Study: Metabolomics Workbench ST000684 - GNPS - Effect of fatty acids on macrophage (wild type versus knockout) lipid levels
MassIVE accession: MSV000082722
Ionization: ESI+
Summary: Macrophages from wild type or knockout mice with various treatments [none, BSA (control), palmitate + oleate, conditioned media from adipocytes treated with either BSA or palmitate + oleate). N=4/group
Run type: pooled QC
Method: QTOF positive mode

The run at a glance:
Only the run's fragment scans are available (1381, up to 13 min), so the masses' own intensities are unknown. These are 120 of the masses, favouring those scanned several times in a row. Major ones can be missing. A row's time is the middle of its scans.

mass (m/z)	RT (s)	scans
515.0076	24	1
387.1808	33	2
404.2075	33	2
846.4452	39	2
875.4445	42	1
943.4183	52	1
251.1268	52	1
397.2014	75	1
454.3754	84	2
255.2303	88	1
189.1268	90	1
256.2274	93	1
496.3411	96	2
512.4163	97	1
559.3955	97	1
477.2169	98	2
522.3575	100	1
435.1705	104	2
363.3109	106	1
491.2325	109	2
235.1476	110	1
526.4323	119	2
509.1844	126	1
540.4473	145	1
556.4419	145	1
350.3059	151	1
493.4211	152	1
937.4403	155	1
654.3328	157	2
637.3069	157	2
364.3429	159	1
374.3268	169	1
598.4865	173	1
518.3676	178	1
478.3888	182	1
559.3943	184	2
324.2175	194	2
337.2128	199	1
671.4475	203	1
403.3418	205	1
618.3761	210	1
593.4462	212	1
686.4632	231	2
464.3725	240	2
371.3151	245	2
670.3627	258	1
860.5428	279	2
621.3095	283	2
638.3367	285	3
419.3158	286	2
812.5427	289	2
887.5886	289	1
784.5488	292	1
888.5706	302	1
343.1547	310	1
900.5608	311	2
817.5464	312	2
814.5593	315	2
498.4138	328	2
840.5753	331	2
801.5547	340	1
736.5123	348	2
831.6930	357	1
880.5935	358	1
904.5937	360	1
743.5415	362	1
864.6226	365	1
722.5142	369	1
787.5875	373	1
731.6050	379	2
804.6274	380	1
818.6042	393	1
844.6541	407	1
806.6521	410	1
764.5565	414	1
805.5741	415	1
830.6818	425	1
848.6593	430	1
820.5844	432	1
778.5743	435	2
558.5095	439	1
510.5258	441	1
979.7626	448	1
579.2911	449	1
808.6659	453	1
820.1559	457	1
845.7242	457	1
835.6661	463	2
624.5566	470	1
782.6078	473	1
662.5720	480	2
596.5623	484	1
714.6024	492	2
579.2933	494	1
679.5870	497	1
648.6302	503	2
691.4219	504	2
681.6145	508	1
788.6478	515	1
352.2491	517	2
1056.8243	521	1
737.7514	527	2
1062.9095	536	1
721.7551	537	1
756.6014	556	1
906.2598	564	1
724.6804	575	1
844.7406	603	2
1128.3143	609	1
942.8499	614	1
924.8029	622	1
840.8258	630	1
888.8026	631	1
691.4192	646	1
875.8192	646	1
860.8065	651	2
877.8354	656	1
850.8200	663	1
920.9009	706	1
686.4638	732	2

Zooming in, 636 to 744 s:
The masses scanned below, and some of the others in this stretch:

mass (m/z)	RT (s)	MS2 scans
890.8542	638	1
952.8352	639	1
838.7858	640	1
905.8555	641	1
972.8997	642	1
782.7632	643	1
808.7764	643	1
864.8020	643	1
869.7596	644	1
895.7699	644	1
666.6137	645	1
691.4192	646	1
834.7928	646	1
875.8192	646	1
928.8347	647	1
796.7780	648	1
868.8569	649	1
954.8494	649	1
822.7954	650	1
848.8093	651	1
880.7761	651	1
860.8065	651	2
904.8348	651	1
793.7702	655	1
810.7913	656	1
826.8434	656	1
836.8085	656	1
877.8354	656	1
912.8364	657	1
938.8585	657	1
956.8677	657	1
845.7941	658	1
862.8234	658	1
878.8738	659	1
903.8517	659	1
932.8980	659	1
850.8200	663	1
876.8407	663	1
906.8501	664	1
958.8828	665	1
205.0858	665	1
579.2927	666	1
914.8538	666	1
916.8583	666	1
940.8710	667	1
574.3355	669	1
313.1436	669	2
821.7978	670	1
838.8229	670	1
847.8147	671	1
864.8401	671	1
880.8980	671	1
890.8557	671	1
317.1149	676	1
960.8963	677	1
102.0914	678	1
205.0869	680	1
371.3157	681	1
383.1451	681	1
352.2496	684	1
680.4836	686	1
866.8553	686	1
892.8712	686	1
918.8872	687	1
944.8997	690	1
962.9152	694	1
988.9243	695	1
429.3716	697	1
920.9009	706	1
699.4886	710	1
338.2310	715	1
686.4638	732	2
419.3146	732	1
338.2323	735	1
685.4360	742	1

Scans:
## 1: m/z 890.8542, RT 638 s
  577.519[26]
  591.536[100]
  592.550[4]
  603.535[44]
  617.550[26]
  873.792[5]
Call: Tentative composition C57H112NO5+.
Fragment ions:
  591.536 C38H71O4+
  577.519 C37H69O4+

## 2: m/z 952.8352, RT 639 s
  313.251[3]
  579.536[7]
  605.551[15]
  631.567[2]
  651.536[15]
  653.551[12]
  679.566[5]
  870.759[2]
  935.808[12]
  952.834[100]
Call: Lipid: TG 58:6 (C61H106O6, [M+NH4]+). Only the total of carbons and double bonds is known.
Fragment ions:
  952.834 C61H110NO6+ (precursor)
  935.808 C61H107O6+ loss of NH3
  870.759 C55H100NO6+ loss of C6H10
  679.566 C45H75O4+
  653.551 C43H73O4+
  651.536 C43H71O4+
  631.567 C41H75O4+
  605.551 C39H73O4+
  579.536 C37H71O4+
  313.251 C22H33O+

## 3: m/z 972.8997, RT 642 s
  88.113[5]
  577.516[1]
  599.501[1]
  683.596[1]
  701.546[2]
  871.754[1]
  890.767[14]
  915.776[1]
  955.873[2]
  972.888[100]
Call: Tentative composition C62H118NO6+.

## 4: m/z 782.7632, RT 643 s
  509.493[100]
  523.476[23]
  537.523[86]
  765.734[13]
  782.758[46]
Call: Ion C49H100NO5+, likely [M+NH4]+ of C49H96O5; structure open. Confidence 0.99. Likely class: Glycerolipids.
Fragment ions:
  782.758 C49H100NO5+ (precursor)
  765.734 C49H97O5+ loss of NH3
  537.523 C35H69O3+
  509.493 C33H65O3+

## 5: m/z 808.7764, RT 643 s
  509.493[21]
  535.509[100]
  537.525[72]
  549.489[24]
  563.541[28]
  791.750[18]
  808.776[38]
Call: Ion C51H102NO5+, likely [M+NH4]+ of C51H98O5; structure open. Confidence 1.00. Likely class: Glycerolipids.
Fragment ions:
  808.776 C51H102NO5+ (precursor)
  791.750 C51H99O5+ loss of NH3
  563.541 C37H71O3+
  537.525 C35H69O3+
  535.509 C35H67O3+
  509.493 C33H65O3+

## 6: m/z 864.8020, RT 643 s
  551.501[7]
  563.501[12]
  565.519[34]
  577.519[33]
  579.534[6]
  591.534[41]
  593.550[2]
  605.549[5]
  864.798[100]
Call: [M+NH4]+ of TG 51:1, C54H102O6 (rule-based lipid annotation).
Fragment ions:
  864.798 C54H106NO6+ (precursor)
  605.549 C39H73O4+
  593.550 C38H73O4+
  591.534 C38H71O4+
  579.534 C37H71O4+
  577.519 C37H69O4+
  565.519 C36H69O4+
  563.501 C36H67O4+
  551.501 C35H67O4+

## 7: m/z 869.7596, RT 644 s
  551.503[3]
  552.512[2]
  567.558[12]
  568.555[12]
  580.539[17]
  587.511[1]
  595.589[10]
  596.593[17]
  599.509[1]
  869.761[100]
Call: Comes out with scan 6, and together they fit one molecule, C54H102O6, as [M+NH4]+ there and [M+Na]+ here. So this ion is probably C54H102NaO6+.

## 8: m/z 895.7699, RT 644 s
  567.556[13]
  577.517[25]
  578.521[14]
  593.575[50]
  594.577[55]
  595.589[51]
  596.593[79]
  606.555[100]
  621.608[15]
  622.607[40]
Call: Tentative composition C56H104NaO6+.
Fragment ions:
  622.607 C44H78O+•
  594.577 C42H74O+•

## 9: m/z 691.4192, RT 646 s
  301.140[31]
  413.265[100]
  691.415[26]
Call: Tentative composition C40H60NaO8+. Confidence 0.68.
Fragment ions:
  691.415 C40H60NaO8+ (precursor)
  413.265 C24H38NaO4+
  301.140 C16H22NaO4+

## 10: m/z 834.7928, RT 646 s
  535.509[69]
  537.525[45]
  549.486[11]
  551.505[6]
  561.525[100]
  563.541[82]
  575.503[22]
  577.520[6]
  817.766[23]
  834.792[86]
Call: Ion C53H104NO5+, likely [M+NH4]+ of C53H100O5; structure open. Confidence 0.98. Likely class: Glycerolipids.
Fragment ions:
  834.792 C53H104NO5+ (precursor)
  817.766 C53H101O5+ loss of NH3
  577.520 C37H69O4+
  563.541 C37H71O3+
  561.525 C37H69O3+
  551.505 C35H67O4+
  549.486 C35H65O4+
  537.525 C35H69O3+
  535.509 C35H67O3+

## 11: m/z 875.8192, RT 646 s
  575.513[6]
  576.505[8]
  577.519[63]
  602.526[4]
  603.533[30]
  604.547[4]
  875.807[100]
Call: Composition C55H107N2O5+; not identified further. Another ion of the same compound would help confirm this. Confidence 0.96.
Fragment ions:
  875.807 C55H107N2O5+ (precursor)
  603.533 C39H71O4+
  577.519 C37H69O4+
  575.513 C36H67N2O3+

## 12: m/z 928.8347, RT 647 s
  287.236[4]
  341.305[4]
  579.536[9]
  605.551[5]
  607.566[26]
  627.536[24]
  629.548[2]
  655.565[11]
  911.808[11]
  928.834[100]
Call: [M+NH4]+ of TG 56:4, C59H106O6 (rule-based lipid annotation).
Fragment ions:
  928.834 C59H110NO6+ (precursor)
  911.808 C59H107O6+ loss of NH3
  655.565 C43H75O4+
  629.548 C41H73O4+
  627.536 C41H71O4+
  607.566 C39H75O4+
  605.551 C39H73O4+
  579.536 C37H71O4+
  341.305 C21H41O3+
  287.236 C20H31O+

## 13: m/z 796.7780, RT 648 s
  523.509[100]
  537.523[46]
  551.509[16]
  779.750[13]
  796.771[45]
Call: Ion C50H102NO5+, likely [M+NH4]+ of C50H98O5; structure open. Confidence 1.00. Likely class: Glycerolipids.
Fragment ions:
  796.771 C50H102NO5+ (precursor)
  779.750 C50H99O5+ loss of NH3
  537.523 C35H69O3+
  523.509 C34H67O3+

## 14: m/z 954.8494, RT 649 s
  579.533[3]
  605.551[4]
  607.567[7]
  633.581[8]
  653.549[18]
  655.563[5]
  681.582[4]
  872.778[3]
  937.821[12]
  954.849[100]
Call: Level 3: TG 58:5 | C61H108O6 | [M+NH4]+. Sum composition; the individual chains are not resolved.
Fragment ions:
  954.849 C61H112NO6+ (precursor)
  937.821 C61H109O6+ loss of NH3
  872.778 C56H104O6+•
  681.582 C45H77O4+
  655.563 C43H75O4+
  653.549 C43H73O4+
  633.581 C41H77O4+
  607.567 C39H75O4+
  605.551 C39H73O4+
  579.533 C37H71O4+

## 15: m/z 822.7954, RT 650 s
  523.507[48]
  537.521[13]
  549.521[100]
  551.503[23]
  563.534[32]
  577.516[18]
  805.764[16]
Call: Tentative composition C52H104NO5+.
Fragment ions:
  805.764 C52H101O5+ loss of NH3
  551.503 C35H67O4+
  549.521 C36H69O3+
  537.521 C35H69O3+
  523.507 C34H67O3+

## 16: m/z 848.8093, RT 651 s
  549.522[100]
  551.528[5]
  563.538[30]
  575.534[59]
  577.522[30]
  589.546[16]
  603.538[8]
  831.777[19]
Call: Ion C54H106NO5+, likely [M+NH4]+ of C54H102O5; structure open. Confidence 0.97.
Fragment ions:
  831.777 C54H103O5+ loss of NH3
  589.546 C38H71NO3+•
  577.522 C37H69O4+
  563.538 C37H71O3+
  549.522 C36H69O3+

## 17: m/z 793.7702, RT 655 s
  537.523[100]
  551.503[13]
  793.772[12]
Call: Composition C51H101O5+; not identified further. Confidence 0.99. Likely class: Glycerolipids.
Fragment ions:
  793.772 C51H101O5+ (precursor)
  551.503 C35H67O4+
  537.523 C35H69O3+

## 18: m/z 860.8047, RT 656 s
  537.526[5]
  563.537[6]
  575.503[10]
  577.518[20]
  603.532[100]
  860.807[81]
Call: Ion C55H106NO5+, likely [M+NH4]+ of C55H102O5; structure open. Confidence 0.94. Likely class: Glycerolipids.
Fragment ions:
  860.807 C55H106NO5+ (precursor)
  603.532 C39H71O4+
  577.518 C37H69O4+
  575.503 C37H67O4+
  563.537 C37H71O3+
  537.526 C35H69O3+

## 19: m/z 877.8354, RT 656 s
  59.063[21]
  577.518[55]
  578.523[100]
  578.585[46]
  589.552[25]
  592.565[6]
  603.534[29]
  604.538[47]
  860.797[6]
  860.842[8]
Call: Tentative composition C55H109N2O5+. Another ion of the same compound would help confirm this. Confidence 0.90.
Fragment ions:
  604.538 C39H72O4+•
  592.565 C38H74NO3+
  578.585 C38H76NO2+
  577.518 C37H69O4+

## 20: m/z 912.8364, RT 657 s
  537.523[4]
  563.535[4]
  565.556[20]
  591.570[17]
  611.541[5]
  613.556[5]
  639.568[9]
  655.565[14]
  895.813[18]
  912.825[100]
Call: Ion C59H110NO5+, likely [M+NH4]+ of C59H106O5; structure open. Confidence 0.99.
Fragment ions:
  895.813 C59H107O5+ loss of NH3
  655.565 C43H75O4+
  639.568 C43H75O3+
  613.556 C41H73O3+
  611.541 C41H71O3+
  591.570 C39H75O3+
  565.556 C37H73O3+
  537.523 C35H69O3+

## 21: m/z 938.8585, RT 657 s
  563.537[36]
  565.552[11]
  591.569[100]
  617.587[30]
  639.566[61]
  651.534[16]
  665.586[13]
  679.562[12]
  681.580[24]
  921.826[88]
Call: Ion C61H112NO5+, likely [M+NH4]+ of C61H108O5; structure open. Confidence 0.99.
Fragment ions:
  921.826 C61H109O5+ loss of NH3
  681.580 C45H77O4+
  665.586 C45H77O3+
  617.587 C41H77O3+
  591.569 C39H75O3+
  565.552 C37H73O3+
  563.537 C37H71O3+

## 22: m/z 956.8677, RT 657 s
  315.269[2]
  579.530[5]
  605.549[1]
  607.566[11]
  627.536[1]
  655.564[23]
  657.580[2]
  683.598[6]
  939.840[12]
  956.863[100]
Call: Level 3: TG 58:4 | C61H110O6 | [M+NH4]+.
Fragment ions:
  956.863 C61H114NO6+ (precursor)
  939.840 C61H111O6+ loss of NH3
  683.598 C45H79O4+
  657.580 C43H77O4+
  655.564 C43H75O4+
  627.536 C41H71O4+
  607.566 C39H75O4+
  605.549 C39H73O4+
  315.269 C22H35O+

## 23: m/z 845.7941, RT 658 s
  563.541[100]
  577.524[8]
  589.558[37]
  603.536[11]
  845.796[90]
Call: Tentative composition C55H105O5+.
Fragment ions:
  845.796 C55H105O5+ (precursor)
  603.536 C39H71O4+
  589.558 C39H73O3+
  563.541 C37H71O3+

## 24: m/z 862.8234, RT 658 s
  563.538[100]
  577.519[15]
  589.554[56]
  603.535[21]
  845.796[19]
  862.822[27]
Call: Tentative composition C55H108NO5+.
Fragment ions:
  862.822 C55H108NO5+ (precursor)
  845.796 C55H105O5+ loss of NH3
  589.554 C39H73O3+
  577.519 C37H69O4+
  563.538 C37H71O3+

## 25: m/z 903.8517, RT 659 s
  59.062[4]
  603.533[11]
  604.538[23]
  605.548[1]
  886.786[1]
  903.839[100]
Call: Composition C57H111N2O5+; not identified further. Another ion of the same compound would help confirm this. Confidence 0.95.
Fragment ions:
  903.839 C57H111N2O5+ (precursor)
  605.548 C39H73O4+
  604.538 C39H72O4+•
  603.533 C39H71O4+

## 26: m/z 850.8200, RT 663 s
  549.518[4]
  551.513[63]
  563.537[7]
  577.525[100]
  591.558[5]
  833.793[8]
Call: Composition C54H108NO5+; not identified further. This scan alone may not settle the call. Much of the strong signal is not assigned to this ion.

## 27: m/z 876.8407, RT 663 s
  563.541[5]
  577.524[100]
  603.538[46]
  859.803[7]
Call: Tentative composition C56H110NO5+. Another ion of the same compound would help confirm this.

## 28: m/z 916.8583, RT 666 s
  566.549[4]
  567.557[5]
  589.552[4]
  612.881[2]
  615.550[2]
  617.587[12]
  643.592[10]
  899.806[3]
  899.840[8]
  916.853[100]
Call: Tentative composition C59H112NO5+. The selected precursor is its M+2 isotope peak. Confidence 0.74.

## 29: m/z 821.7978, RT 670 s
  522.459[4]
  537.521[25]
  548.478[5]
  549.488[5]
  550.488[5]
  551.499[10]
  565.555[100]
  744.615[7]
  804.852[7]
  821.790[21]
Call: Tentative composition C53H105O5+.
Fragment ions:
  821.790 C53H105O5+ (precursor)
  565.555 C37H73O3+
  537.521 C35H69O3+

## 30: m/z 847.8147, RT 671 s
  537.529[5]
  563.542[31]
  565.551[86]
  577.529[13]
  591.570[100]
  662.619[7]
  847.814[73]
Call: Tentative composition C55H107O5+. Another ion of the same compound would help confirm this. Confidence 0.79.
Fragment ions:
  847.814 C55H107O5+ (precursor)
  591.570 C39H75O3+
  563.542 C37H71O3+

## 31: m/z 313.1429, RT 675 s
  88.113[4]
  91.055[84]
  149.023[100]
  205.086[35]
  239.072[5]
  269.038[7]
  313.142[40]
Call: Tentative composition C19H21O4+. This spectrum alone may not be enough to confirm it. Confidence 0.62.
Structure candidates for C19H20O4 [M+H]+, most likely first:
  48% Benzyl butyl phthalate, CCCCOC(=O)c1ccccc1C(=O)OCc1ccccc1
  52% not listed
Fragment ions:
  313.142 C19H21O4+ (precursor)
  205.086 C12H13O3+
  149.023 C8H5O3+
  91.055 C7H7+

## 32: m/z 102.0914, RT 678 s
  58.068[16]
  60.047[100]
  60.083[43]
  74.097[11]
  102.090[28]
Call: Tentative composition C5H12NO+.

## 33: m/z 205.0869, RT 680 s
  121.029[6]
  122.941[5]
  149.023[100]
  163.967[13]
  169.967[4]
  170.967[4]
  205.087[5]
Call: Likely Monobutyl phthalate, CCCCOC(=O)c1ccccc1C(=O)O or a close isomer (C12H14O4, [M+H-H2O]+). Confidence 0.83. Likely class: Benzene and substituted derivatives.
Structure candidates for C12H14O4 [M+H-H2O]+, most likely first:
  40% Monobutyl phthalate, CCCCOC(=O)c1ccccc1C(=O)O
  60% not listed
Fragment ions:
  205.087 C12H13O3+ (precursor)
  149.023 C8H5O3+ loss of C4H8
  121.029 C7H5O2+ loss of C5H8O

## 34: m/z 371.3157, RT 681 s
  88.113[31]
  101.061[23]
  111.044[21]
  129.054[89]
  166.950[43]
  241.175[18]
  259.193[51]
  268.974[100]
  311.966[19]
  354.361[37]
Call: Low-mass fragments fit 111.044 C6H7O2+.

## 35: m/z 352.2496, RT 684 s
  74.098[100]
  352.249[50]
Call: Tentative composition C20H34NO4+. This scan alone may not settle the call.

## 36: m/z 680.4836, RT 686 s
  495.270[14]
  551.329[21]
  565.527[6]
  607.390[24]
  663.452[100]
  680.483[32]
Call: Likely Tris(2,4-di-tert-butylphenyl)phosphate, CC(C)(C)c1ccc(OP(=O)(Oc2ccc(C(C)(C)C)cc2C(C)(C)C)Oc2ccc(C(C)(C)C)cc2C(C)(C)C)c(C(C)(C)C)c1 or a close isomer (C42H63O4P, [M+NH4]+). Confidence 0.78. Likely class: Organic phosphoric acids and derivatives.
Structure candidates for C42H63O4P [M+NH4]+, most likely first:
  36% Tris(2,4-di-tert-butylphenyl)phosphate, CC(C)(C)c1ccc(OP(=O)(Oc2ccc(C(C)(C)C)cc2C(C)(C)C)Oc2ccc(C(C)(C)C)cc2C(C)(C)C)c(C(C)(C)C)c1
  4% tris(3,5-ditert-butylphenyl) phosphate, CC(C)(C)c1cc(OP(=O)(Oc2cc(C(C)(C)C)cc(C(C)(C)C)c2)Oc2cc(C(C)(C)C)cc(C(C)(C)C)c2)cc(C(C)(C)C)c1
  60% not listed
Fragment ions:
  680.483 C42H67NO4P+ (precursor)
  663.452 C42H64O4P+ loss of NH3
  607.390 C38H56O4P+ loss of C4H11N
  551.329 C34H48O4P+

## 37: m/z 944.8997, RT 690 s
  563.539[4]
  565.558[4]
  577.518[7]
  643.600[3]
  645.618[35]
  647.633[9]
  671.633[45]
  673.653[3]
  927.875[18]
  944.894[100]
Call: Tentative composition C61H118NO5+.
Fragment ions:
  944.894 C61H118NO5+ (precursor)
  927.875 C61H115O5+ loss of NH3
  673.653 C45H85O3+
  671.633 C45H83O3+
  647.633 C43H83O3+
  645.618 C43H81O3+
  643.600 C43H79O3+
  577.518 C37H69O4+
  565.558 C37H73O3+
  563.539 C37H71O3+

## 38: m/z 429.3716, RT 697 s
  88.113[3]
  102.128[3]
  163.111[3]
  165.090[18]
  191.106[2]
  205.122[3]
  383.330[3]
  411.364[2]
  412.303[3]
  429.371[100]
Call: Candidate ion formulas, none certain: C24H49N2O4+ 0.16. Precursor loses C2H6O to 383.330. Low-mass fragments fit 102.128 C6H16N+, 88.113 C5H14N+.

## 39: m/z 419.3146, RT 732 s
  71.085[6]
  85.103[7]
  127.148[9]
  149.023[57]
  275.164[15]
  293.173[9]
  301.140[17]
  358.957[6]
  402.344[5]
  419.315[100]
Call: Candidate ion formulas, none certain: C26H43O4+ 0.38. Low-mass fragments fit 127.148 C9H19+, 71.085 C5H11+.

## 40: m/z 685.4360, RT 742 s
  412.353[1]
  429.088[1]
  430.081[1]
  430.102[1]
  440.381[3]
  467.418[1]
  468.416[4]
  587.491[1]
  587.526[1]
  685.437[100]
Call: Tentative composition C42H63NaO4P+. Another ion of the same compound would help confirm this.

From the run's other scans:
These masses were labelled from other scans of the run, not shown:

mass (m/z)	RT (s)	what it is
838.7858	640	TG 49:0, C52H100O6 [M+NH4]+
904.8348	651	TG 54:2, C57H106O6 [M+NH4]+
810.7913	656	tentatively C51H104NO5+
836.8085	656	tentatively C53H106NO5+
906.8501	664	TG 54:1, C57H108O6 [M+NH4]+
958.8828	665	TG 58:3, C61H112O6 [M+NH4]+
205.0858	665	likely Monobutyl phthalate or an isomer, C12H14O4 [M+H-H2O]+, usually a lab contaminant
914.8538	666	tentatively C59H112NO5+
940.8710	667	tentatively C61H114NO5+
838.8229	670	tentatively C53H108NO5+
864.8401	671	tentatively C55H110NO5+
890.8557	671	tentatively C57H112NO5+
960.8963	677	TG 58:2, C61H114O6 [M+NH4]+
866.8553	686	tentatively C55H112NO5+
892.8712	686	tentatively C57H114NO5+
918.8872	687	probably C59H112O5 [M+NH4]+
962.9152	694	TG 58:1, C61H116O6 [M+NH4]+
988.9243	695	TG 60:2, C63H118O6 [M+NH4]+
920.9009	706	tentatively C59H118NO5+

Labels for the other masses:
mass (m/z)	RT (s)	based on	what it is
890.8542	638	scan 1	tentatively C57H112NO5+
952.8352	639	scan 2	TG 58:6, C61H106O6 [M+NH4]+
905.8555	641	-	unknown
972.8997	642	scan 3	tentatively C62H118NO6+
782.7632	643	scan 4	probably C49H96O5 [M+NH4]+
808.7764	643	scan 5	probably C51H98O5 [M+NH4]+
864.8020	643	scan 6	TG 51:1, C54H102O6 [M+NH4]+
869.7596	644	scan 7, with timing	probably [M+Na]+ of the molecule that gives 864.8020 (TG 51:1)
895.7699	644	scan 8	tentatively C56H104NaO6+
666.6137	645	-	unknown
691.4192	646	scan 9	tentatively C40H60NaO8+
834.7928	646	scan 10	probably C53H100O5 [M+NH4]+
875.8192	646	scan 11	probably C55H107N2O5+
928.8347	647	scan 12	TG 56:4, C59H106O6 [M+NH4]+
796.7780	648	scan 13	probably C50H98O5 [M+NH4]+
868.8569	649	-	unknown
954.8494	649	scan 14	TG 58:5, C61H108O6 [M+NH4]+
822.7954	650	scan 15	tentatively C52H104NO5+
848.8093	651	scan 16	probably C54H102O5 [M+NH4]+
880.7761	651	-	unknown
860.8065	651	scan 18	probably C55H102O5 [M+NH4]+
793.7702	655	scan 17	C51H101O5+
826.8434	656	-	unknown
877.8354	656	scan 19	tentatively C55H109N2O5+
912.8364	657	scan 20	probably C59H106O5 [M+NH4]+
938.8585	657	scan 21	probably C61H108O5 [M+NH4]+
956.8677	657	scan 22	TG 58:4, C61H110O6 [M+NH4]+
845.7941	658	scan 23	tentatively C55H105O5+
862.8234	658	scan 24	tentatively C55H108NO5+
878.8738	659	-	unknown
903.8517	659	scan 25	probably C57H111N2O5+
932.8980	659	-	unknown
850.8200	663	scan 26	probably C54H108NO5+ (the spectrum may be mixed)
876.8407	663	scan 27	tentatively C56H110NO5+
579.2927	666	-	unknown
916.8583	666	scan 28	perhaps an isotope peak of C59H112NO5+
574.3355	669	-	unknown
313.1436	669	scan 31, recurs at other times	tentatively C19H21O4+ (perhaps background, or a peak's tail)
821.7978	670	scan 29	tentatively C53H105O5+
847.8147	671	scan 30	tentatively C55H107O5+
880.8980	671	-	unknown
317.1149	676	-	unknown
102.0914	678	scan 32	tentatively C5H12NO+
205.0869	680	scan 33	likely Monobutyl phthalate or an isomer, C12H14O4 [M+H-H2O]+, usually a lab contaminant
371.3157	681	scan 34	unknown
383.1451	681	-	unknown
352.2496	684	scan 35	tentatively C20H34NO4+
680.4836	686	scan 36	likely Tris(2,4-di-tert-butylphenyl)phosphate or an isomer, C42H63O4P [M+NH4]+, usually a lab contaminant
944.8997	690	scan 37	tentatively C61H118NO5+
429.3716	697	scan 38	unknown
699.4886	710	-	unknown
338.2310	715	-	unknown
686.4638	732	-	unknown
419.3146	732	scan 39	unknown
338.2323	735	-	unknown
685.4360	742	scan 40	tentatively C42H63NaO4P+

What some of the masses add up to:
- At 643 s, 2 masses probably come from one molecule, TG 51:1 (C54H102O6): 864.8020 [M+NH4]+ and 869.7596 [M+Na]+.